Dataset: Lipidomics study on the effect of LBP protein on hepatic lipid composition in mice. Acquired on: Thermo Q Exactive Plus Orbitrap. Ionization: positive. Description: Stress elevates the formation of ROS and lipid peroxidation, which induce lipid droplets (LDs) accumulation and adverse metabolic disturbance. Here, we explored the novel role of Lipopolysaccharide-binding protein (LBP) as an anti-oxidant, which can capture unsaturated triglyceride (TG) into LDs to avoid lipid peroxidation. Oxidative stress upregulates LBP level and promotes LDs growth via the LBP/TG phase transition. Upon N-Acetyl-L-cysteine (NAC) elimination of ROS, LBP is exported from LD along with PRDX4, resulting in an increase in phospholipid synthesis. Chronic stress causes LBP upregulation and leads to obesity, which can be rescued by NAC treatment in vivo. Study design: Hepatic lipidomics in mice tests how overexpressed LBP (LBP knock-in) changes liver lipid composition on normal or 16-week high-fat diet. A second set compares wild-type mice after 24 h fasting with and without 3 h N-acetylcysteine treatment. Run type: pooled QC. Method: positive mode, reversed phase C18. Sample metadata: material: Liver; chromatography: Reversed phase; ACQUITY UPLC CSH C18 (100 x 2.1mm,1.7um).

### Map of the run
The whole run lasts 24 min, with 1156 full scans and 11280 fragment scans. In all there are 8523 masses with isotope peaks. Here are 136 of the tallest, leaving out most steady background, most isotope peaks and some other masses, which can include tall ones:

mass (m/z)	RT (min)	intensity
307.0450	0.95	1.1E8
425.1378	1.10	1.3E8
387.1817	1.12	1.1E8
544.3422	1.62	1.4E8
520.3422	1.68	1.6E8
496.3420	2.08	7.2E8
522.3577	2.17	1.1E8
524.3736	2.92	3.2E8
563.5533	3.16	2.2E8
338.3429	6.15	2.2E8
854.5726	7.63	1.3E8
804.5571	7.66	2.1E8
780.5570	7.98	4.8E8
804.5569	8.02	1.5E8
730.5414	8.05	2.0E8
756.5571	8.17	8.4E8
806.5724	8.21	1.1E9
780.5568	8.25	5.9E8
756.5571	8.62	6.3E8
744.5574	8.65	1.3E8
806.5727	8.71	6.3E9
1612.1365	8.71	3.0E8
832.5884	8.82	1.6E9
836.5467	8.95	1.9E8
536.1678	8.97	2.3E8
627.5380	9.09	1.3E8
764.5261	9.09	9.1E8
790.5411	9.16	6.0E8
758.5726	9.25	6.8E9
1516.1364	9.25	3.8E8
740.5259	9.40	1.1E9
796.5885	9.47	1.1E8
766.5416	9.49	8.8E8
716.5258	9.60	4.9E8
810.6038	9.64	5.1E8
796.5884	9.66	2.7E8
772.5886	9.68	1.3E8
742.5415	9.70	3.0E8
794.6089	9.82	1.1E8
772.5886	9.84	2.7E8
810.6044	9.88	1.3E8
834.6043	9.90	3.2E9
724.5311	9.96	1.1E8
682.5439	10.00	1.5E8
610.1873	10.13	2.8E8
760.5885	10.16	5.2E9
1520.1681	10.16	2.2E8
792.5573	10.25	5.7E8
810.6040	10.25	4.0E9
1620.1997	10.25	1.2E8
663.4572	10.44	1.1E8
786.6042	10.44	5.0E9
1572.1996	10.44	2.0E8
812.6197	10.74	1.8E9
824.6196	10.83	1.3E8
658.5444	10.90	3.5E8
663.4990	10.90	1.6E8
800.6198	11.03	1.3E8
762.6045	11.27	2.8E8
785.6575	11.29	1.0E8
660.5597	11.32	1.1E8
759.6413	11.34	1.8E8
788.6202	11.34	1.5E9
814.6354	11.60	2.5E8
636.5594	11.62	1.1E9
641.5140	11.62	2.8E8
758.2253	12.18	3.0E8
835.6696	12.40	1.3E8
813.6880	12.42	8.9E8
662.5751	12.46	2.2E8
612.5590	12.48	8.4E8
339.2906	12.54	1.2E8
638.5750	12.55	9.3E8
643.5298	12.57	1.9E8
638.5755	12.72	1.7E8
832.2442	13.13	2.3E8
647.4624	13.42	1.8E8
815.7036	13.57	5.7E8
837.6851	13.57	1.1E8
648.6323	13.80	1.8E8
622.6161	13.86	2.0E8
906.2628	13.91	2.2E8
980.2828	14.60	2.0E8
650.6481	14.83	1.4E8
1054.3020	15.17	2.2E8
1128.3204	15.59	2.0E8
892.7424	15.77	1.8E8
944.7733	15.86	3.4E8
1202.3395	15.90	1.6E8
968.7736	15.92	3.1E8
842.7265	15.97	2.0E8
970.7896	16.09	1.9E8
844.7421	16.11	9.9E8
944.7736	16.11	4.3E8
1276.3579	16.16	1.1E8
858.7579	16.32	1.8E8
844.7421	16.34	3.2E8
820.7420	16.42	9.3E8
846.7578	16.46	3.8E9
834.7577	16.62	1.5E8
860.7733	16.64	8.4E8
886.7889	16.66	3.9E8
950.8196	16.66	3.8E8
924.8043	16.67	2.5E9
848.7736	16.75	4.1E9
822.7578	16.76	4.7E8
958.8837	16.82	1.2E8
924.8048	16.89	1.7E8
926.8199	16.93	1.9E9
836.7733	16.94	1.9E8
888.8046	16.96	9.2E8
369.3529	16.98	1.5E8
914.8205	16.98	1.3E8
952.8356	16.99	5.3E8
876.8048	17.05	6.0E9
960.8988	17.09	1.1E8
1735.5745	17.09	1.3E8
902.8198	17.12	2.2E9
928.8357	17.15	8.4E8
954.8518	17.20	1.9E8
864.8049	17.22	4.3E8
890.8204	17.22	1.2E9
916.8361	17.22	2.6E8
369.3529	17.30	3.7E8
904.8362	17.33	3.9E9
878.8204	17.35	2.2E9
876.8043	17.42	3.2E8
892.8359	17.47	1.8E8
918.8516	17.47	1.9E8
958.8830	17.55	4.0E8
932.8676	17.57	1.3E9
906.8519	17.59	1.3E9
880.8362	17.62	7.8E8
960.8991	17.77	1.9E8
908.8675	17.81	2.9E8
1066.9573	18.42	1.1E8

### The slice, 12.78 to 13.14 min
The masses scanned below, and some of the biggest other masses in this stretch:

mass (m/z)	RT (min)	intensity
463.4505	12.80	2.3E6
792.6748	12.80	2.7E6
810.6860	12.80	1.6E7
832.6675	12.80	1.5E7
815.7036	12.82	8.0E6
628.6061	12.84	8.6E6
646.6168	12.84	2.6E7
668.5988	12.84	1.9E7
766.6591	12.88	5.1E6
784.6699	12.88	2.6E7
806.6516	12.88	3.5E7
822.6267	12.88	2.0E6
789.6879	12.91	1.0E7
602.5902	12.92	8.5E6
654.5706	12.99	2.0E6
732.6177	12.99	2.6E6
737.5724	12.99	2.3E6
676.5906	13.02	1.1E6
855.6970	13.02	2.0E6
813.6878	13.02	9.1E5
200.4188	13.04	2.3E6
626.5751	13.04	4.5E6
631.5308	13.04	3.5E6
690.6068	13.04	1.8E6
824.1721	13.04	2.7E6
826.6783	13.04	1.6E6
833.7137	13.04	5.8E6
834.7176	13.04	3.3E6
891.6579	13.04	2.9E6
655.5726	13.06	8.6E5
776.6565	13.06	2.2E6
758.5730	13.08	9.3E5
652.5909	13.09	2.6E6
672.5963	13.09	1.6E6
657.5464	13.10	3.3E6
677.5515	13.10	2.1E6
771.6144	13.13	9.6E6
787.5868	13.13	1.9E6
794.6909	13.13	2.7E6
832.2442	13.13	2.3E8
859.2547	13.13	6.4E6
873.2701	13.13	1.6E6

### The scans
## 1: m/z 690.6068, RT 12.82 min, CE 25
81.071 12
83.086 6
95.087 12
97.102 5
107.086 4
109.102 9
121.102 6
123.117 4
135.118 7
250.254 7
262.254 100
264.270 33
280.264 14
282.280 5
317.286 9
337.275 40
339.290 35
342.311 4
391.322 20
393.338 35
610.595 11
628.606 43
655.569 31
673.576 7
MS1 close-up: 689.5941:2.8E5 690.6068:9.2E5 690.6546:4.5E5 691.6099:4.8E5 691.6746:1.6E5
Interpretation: Tentative composition C43H80NO5+. Confidence 0.86.
Peak assignments:
655.569 C43H75O4+ loss of H2O + NH3
628.606 C42H78NO2+ loss of CH2O3
610.595 C42H76NO+ loss of CH4O4
393.338 C25H45O3+
391.322 C25H43O3+
317.286 C22H37O+
282.280 C18H36NO+
264.270 C18H34N+
262.254 C18H32N+
250.254 C17H32N+
135.118 C10H15+
123.117 C9H15+
109.102 C8H13+
107.086 C8H11+
97.102 C7H13+
95.087 C7H11+
83.086 C6H11+
81.071 C6H9+

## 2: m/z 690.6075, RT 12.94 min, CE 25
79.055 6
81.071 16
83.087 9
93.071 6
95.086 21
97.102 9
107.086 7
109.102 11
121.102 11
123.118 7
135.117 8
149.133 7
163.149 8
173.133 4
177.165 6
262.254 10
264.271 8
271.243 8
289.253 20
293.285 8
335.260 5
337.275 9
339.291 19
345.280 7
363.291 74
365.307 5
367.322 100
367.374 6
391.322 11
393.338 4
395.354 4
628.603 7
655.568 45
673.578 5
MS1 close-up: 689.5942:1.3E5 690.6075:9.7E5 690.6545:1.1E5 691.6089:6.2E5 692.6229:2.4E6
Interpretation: Level 3: DG 20:1_20:3 | C43H76O5 | [M+NH4]+. Double-bond positions are not determined.
Peak assignments:
395.354 C25H47O3+
367.322 C23H43O3+
365.307 C23H41O3+
363.291 C23H39O3+
345.280 C23H37O2+
339.291 C21H39O3+
337.275 C21H37O3+
335.260 C21H35O3+
293.285 C20H37O+
264.271 C18H34N+
262.254 C18H32N+
177.165 C13H21+
173.133 C13H17+
163.149 C12H19+
149.133 C11H17+
135.117 C10H15+
123.118 C9H15+
109.102 C8H13+
107.086 C8H11+
97.102 C7H13+
95.086 C7H11+
93.071 C7H9+
83.087 C6H11+
81.071 C6H9+
79.055 C6H7+

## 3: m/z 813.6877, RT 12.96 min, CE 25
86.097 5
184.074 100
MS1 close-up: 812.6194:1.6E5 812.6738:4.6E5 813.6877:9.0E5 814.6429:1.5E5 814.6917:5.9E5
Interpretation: Fragments are those of a sphingomyelin. Mass fits SM 42:2;O2, C47H93N2O6P, as [M+H]+.
Peak assignments:
184.074 C5H15NO4P+
86.097 C5H12N+

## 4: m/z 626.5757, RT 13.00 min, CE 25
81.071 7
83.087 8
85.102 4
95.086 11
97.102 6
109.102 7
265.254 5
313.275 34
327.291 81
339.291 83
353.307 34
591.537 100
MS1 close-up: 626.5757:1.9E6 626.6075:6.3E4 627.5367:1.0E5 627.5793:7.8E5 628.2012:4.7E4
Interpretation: Level 3: DG 35:1 | C38H72O5 | [M+NH4]+. Only the total of carbons and double bonds is known.
Peak assignments:
591.537 C38H71O4+ loss of H2O + NH3
353.307 C22H41O3+
265.254 C18H33O+
109.102 C8H13+
97.102 C7H13+
95.086 C7H11+
85.102 C6H13+
83.087 C6H11+
81.071 C6H9+

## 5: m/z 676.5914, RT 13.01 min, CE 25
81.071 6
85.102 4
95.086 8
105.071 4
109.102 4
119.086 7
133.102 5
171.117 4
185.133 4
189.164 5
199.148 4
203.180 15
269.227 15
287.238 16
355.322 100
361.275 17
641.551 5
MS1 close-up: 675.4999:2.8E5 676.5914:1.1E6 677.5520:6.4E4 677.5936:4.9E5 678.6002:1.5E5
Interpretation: DG 19:0_20:4, C42H74O5, [M+NH4]+; diacylglycerol by its class-specific fragments.
Peak assignments:
361.275 C23H37O3+
203.180 C15H23+
185.133 C14H17+
133.102 C10H13+
119.086 C9H11+
109.102 C8H13+
105.071 C8H9+
95.086 C7H11+
85.102 C6H13+
81.071 C6H9+

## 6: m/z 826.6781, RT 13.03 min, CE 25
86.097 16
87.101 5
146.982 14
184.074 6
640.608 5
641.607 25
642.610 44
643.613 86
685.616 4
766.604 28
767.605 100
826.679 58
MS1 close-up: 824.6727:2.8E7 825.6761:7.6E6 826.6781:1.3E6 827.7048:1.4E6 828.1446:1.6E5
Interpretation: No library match. Formula: undetermined. Precursor loses C3H9N to 767.605. Fragments with one fitting formula: 86.097 C5H12N+.

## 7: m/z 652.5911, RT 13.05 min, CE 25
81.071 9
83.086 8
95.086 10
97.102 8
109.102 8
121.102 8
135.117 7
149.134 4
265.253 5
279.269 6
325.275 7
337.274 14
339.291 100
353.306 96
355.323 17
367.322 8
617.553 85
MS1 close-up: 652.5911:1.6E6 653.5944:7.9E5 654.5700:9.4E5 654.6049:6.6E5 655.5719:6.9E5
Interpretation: Level 3: DG 18:1_19:1 | C40H74O5 | [M+NH4]+.
Peak assignments:
617.553 C40H73O4+ loss of H2O + NH3
367.322 C23H43O3+
355.323 C22H43O3+
339.291 C21H39O3+
149.134 C11H17+
135.117 C10H15+
109.102 C8H13+
97.102 C7H13+
95.086 C7H11+
83.086 C6H11+
81.071 C6H9+

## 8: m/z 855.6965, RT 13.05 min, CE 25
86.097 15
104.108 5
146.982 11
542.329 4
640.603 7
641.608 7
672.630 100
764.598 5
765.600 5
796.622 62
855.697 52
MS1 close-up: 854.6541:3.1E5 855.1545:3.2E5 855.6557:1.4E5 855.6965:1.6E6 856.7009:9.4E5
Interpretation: Probably SM 42:0;O3, C47H97N2O7P, as [M+Na]+. Another ion of the same compound would help confirm this. Confidence 0.80.
Peak assignments:
855.697 C47H97N2NaO7P+ (precursor)
796.622 C44H88NNaO7P+ loss of C3H9N
672.630 C42H83NNaO3+
146.982 C2H5NaO4P+
104.108 C5H14NO+
86.097 C5H12N+

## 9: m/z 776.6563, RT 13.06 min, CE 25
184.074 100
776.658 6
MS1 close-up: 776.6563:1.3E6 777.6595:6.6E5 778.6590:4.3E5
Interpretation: Ion C44H91NO7P+, likely [M+H]+ of C44H90NO7P; structure open. Confidence 0.99.
Peak assignments:
776.658 C44H91NO7P+ (precursor)
184.074 C5H15NO4P+

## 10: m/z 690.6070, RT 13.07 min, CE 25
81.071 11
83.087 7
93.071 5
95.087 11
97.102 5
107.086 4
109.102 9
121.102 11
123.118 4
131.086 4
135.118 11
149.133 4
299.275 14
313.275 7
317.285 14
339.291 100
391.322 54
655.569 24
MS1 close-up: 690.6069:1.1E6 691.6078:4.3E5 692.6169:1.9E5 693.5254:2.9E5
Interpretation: DG 18:1_22:3, C43H76O5, [M+NH4]+; diacylglycerol by its class-specific fragments.
Peak assignments:
655.569 C43H75O4+ loss of H2O + NH3
391.322 C25H43O3+
135.118 C10H15+
131.086 C10H11+
123.118 C9H15+
109.102 C8H13+
107.086 C8H11+
97.102 C7H13+
95.087 C7H11+
93.071 C7H9+
83.087 C6H11+
81.071 C6H9+

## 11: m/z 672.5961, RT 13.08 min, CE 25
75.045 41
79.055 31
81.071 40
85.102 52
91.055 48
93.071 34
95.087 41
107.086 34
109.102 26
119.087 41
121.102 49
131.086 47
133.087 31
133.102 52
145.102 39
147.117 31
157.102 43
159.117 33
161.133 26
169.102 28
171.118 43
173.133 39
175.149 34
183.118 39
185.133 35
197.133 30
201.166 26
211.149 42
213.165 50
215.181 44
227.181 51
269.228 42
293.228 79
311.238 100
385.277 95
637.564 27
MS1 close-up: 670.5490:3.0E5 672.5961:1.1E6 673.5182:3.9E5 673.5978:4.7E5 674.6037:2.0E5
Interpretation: Composition C43H78NO4+; not identified further. Confidence 0.96.
Peak assignments:
293.228 C22H29+
269.228 C20H29+
227.181 C17H23+
215.181 C16H23+
213.165 C16H21+
211.149 C16H19+
201.166 C15H21+
185.133 C14H17+
183.118 C14H15+
175.149 C13H19+
171.118 C13H15+
169.102 C13H13+
161.133 C12H17+
159.117 C12H15+
157.102 C12H13+
147.117 C11H15+
145.102 C11H13+
133.102 C10H13+
131.086 C10H11+
119.087 C9H11+
109.102 C8H13+
107.086 C8H11+
95.087 C7H11+
93.071 C7H9+
91.055 C7H7+
85.102 C6H13+
81.071 C6H9+
79.055 C6H7+
75.045 C3H7O2+

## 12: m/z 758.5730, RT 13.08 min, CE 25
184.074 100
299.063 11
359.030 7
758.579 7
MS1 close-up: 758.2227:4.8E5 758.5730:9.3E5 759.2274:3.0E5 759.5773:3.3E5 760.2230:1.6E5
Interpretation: Lipid: PC 34:2 (C42H80NO8P, [M+H]+). Sum composition; the individual chains are not resolved.
Peak assignments:
758.579 C42H81NO8P+ (precursor)
184.074 C5H15NO4P+

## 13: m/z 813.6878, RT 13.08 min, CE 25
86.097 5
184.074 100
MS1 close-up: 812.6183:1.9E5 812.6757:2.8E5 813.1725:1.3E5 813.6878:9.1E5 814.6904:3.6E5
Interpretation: sphingomyelin; SM 42:2;O2; C47H93N2O6P; [M+H]+. Sum composition; the individual chains are not resolved.
Peak assignments:
184.074 C5H15NO4P+
86.097 C5H12N+

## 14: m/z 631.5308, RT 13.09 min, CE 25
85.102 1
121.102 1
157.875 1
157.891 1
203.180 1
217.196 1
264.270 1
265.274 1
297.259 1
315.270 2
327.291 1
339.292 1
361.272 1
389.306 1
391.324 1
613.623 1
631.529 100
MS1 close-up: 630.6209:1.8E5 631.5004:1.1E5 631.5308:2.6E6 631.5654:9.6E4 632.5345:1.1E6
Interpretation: Comes out with scan 4, and the two masses fit one molecule, C38H72O5, as [M+NH4]+ there and [M+Na]+ here. The ion is then C38H72NaO5+.
Peak assignments:
631.529 C38H72NaO5+ (precursor)
391.324 C25H43O3+
389.306 C23H42NaO3+
339.292 C21H39O3+
327.291 C20H39O3+
315.270 C22H35O+
85.102 C6H13+

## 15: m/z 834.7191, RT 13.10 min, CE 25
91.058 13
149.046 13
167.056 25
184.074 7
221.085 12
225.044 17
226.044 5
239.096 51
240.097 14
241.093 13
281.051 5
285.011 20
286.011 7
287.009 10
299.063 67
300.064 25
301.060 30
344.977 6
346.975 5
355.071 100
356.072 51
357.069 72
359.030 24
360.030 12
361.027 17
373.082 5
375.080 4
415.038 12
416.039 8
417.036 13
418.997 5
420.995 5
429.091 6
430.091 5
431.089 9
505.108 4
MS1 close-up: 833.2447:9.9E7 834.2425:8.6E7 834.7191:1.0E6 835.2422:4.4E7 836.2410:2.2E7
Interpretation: Reads as siloxane background ion. Confidence 0.95. The spectrum may be mixed.

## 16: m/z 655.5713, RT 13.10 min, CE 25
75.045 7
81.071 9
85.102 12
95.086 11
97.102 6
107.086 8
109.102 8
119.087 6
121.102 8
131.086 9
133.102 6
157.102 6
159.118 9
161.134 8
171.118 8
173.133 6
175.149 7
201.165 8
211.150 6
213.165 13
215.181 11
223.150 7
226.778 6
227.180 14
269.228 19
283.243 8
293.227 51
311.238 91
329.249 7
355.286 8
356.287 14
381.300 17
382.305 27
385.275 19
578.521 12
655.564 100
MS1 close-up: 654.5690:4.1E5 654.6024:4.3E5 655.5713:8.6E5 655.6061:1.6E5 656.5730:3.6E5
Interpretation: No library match. Formula: undetermined. Fragments with one fitting formula: 173.133 C13H17+, 171.118 C13H15+, 161.134 C12H17+, 159.118 C12H15+, 157.102 C12H13+, 133.102 C10H13+, 131.086 C10H11+, 119.087 C9H11+, 109.102 C8H13+, 107.086 C8H11+, 97.102 C7H13+, 95.086 C7H11+, 85.102 C6H13+, 81.071 C6H9+, 75.045 C3H7O2+.

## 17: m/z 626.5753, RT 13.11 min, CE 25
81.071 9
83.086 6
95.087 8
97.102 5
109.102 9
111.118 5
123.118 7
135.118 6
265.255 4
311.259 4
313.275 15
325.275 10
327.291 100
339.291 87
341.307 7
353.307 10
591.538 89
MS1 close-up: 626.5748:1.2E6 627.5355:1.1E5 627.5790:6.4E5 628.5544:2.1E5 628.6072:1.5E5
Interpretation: DG 17:0_18:1, C38H72O5, [M+NH4]+; diacylglycerol by its class-specific fragments.
Peak assignments:
591.538 C38H71O4+ loss of H2O + NH3
353.307 C22H41O3+
341.307 C21H41O3+
327.291 C20H39O3+
313.275 C19H37O3+
311.259 C19H35O3+
265.255 C18H33O+
135.118 C10H15+
123.118 C9H15+
111.118 C8H15+
109.102 C8H13+
97.102 C7H13+
95.087 C7H11+
83.086 C6H11+
81.071 C6H9+

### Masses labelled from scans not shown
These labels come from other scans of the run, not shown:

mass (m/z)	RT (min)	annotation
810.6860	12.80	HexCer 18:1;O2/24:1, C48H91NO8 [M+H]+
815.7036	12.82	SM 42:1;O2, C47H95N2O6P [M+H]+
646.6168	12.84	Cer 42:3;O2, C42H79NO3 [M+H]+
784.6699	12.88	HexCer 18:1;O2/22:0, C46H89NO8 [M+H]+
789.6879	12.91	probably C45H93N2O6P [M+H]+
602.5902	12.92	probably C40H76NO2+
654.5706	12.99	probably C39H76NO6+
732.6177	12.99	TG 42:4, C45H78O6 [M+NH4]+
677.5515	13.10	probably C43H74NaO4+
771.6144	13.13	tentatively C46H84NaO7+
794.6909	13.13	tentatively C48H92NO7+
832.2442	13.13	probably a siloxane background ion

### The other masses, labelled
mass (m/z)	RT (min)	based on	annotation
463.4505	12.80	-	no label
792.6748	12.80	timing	probably [M+H-H2O]+ of the molecule that gives 810.6860 (HexCer 18:1;O2/24:1)
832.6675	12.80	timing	probably [M+Na]+ of the molecule that gives 810.6860 (HexCer 18:1;O2/24:1)
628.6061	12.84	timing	probably [M+H-H2O]+ of the molecule that gives 646.6168 (Cer 42:3;O2)
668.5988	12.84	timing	probably [M+Na]+ of the molecule that gives 646.6168 (Cer 42:3;O2)
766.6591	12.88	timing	probably [M+H-H2O]+ of the molecule that gives 784.6699 (HexCer 18:1;O2/22:0)
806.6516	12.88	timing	probably [M+Na]+ of the molecule that gives 784.6699 (HexCer 18:1;O2/22:0)
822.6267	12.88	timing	probably [M+K]+ of the molecule that gives 784.6699 (HexCer 18:1;O2/22:0)
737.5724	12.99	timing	probably [M+Na]+ of the molecule that gives 732.6177 (TG 42:4)
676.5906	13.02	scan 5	DG 19:0_20:4, C42H74O5 [M+NH4]+
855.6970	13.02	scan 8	likely SM 42:0;O3, C47H97N2O7P [M+Na]+
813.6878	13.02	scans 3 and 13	SM 42:2;O2, C47H93N2O6P [M+H]+
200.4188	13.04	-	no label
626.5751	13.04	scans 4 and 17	DG 35:1, C38H72O5 [M+NH4]+
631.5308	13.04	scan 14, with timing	probably [M+Na]+ of the molecule that gives 626.5751 (DG 35:1)
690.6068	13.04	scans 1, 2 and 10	DG 20:1_20:3, C43H76O5 [M+NH4]+
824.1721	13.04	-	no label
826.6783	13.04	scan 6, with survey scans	probably an isotope peak of 823.6700
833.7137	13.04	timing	probably [M+H]+ of the molecule that gives 855.6970 (likely SM 42:0;O3)
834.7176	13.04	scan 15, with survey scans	probably an isotope peak of 833.7137
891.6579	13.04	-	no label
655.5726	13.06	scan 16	no label
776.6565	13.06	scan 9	probably C44H90NO7P [M+H]+
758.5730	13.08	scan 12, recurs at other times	PC 34:2, C42H80NO8P [M+H]+ (perhaps background, or a peak's tail)
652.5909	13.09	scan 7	DG 18:1_19:1, C40H74O5 [M+NH4]+
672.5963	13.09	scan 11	C43H78NO4+
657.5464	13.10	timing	probably [M+Na]+ of the molecule that gives 652.5909 (DG 18:1_19:1)
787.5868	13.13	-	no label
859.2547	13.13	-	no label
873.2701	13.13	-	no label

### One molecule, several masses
- At 12.80 min, 3 masses probably come from one molecule, HexCer 18:1;O2/24:1 (C48H91NO8): 810.6860 [M+H]+, 832.6675 [M+Na]+ and 792.6748 [M+H-H2O]+.
- At 12.84 min, 3 masses probably come from one molecule, Cer 42:3;O2 (C42H79NO3): 646.6168 [M+H]+, 668.5988 [M+Na]+ and 628.6061 [M+H-H2O]+.
- At 12.88 min, 4 masses probably come from one molecule, HexCer 18:1;O2/22:0 (C46H89NO8): 784.6699 [M+H]+, 806.6516 [M+Na]+, 822.6267 [M+K]+ and 766.6591 [M+H-H2O]+.
- At 12.99 min, 2 masses probably come from one molecule, TG 42:4 (C45H78O6): 732.6177 [M+NH4]+ and 737.5724 [M+Na]+.
- At 13.02 min, 2 masses probably come from one molecule, likely SM 42:0;O3 (C47H97N2O7P): 855.6970 [M+Na]+ and 833.7137 [M+H]+.
- At 13.04 min, 2 masses probably come from one molecule, DG 35:1 (C38H72O5): 626.5751 [M+NH4]+ and 631.5308 [M+Na]+.
- At 13.09 min, 2 masses probably come from one molecule, DG 18:1_19:1 (C40H74O5): 652.5909 [M+NH4]+ and 657.5464 [M+Na]+.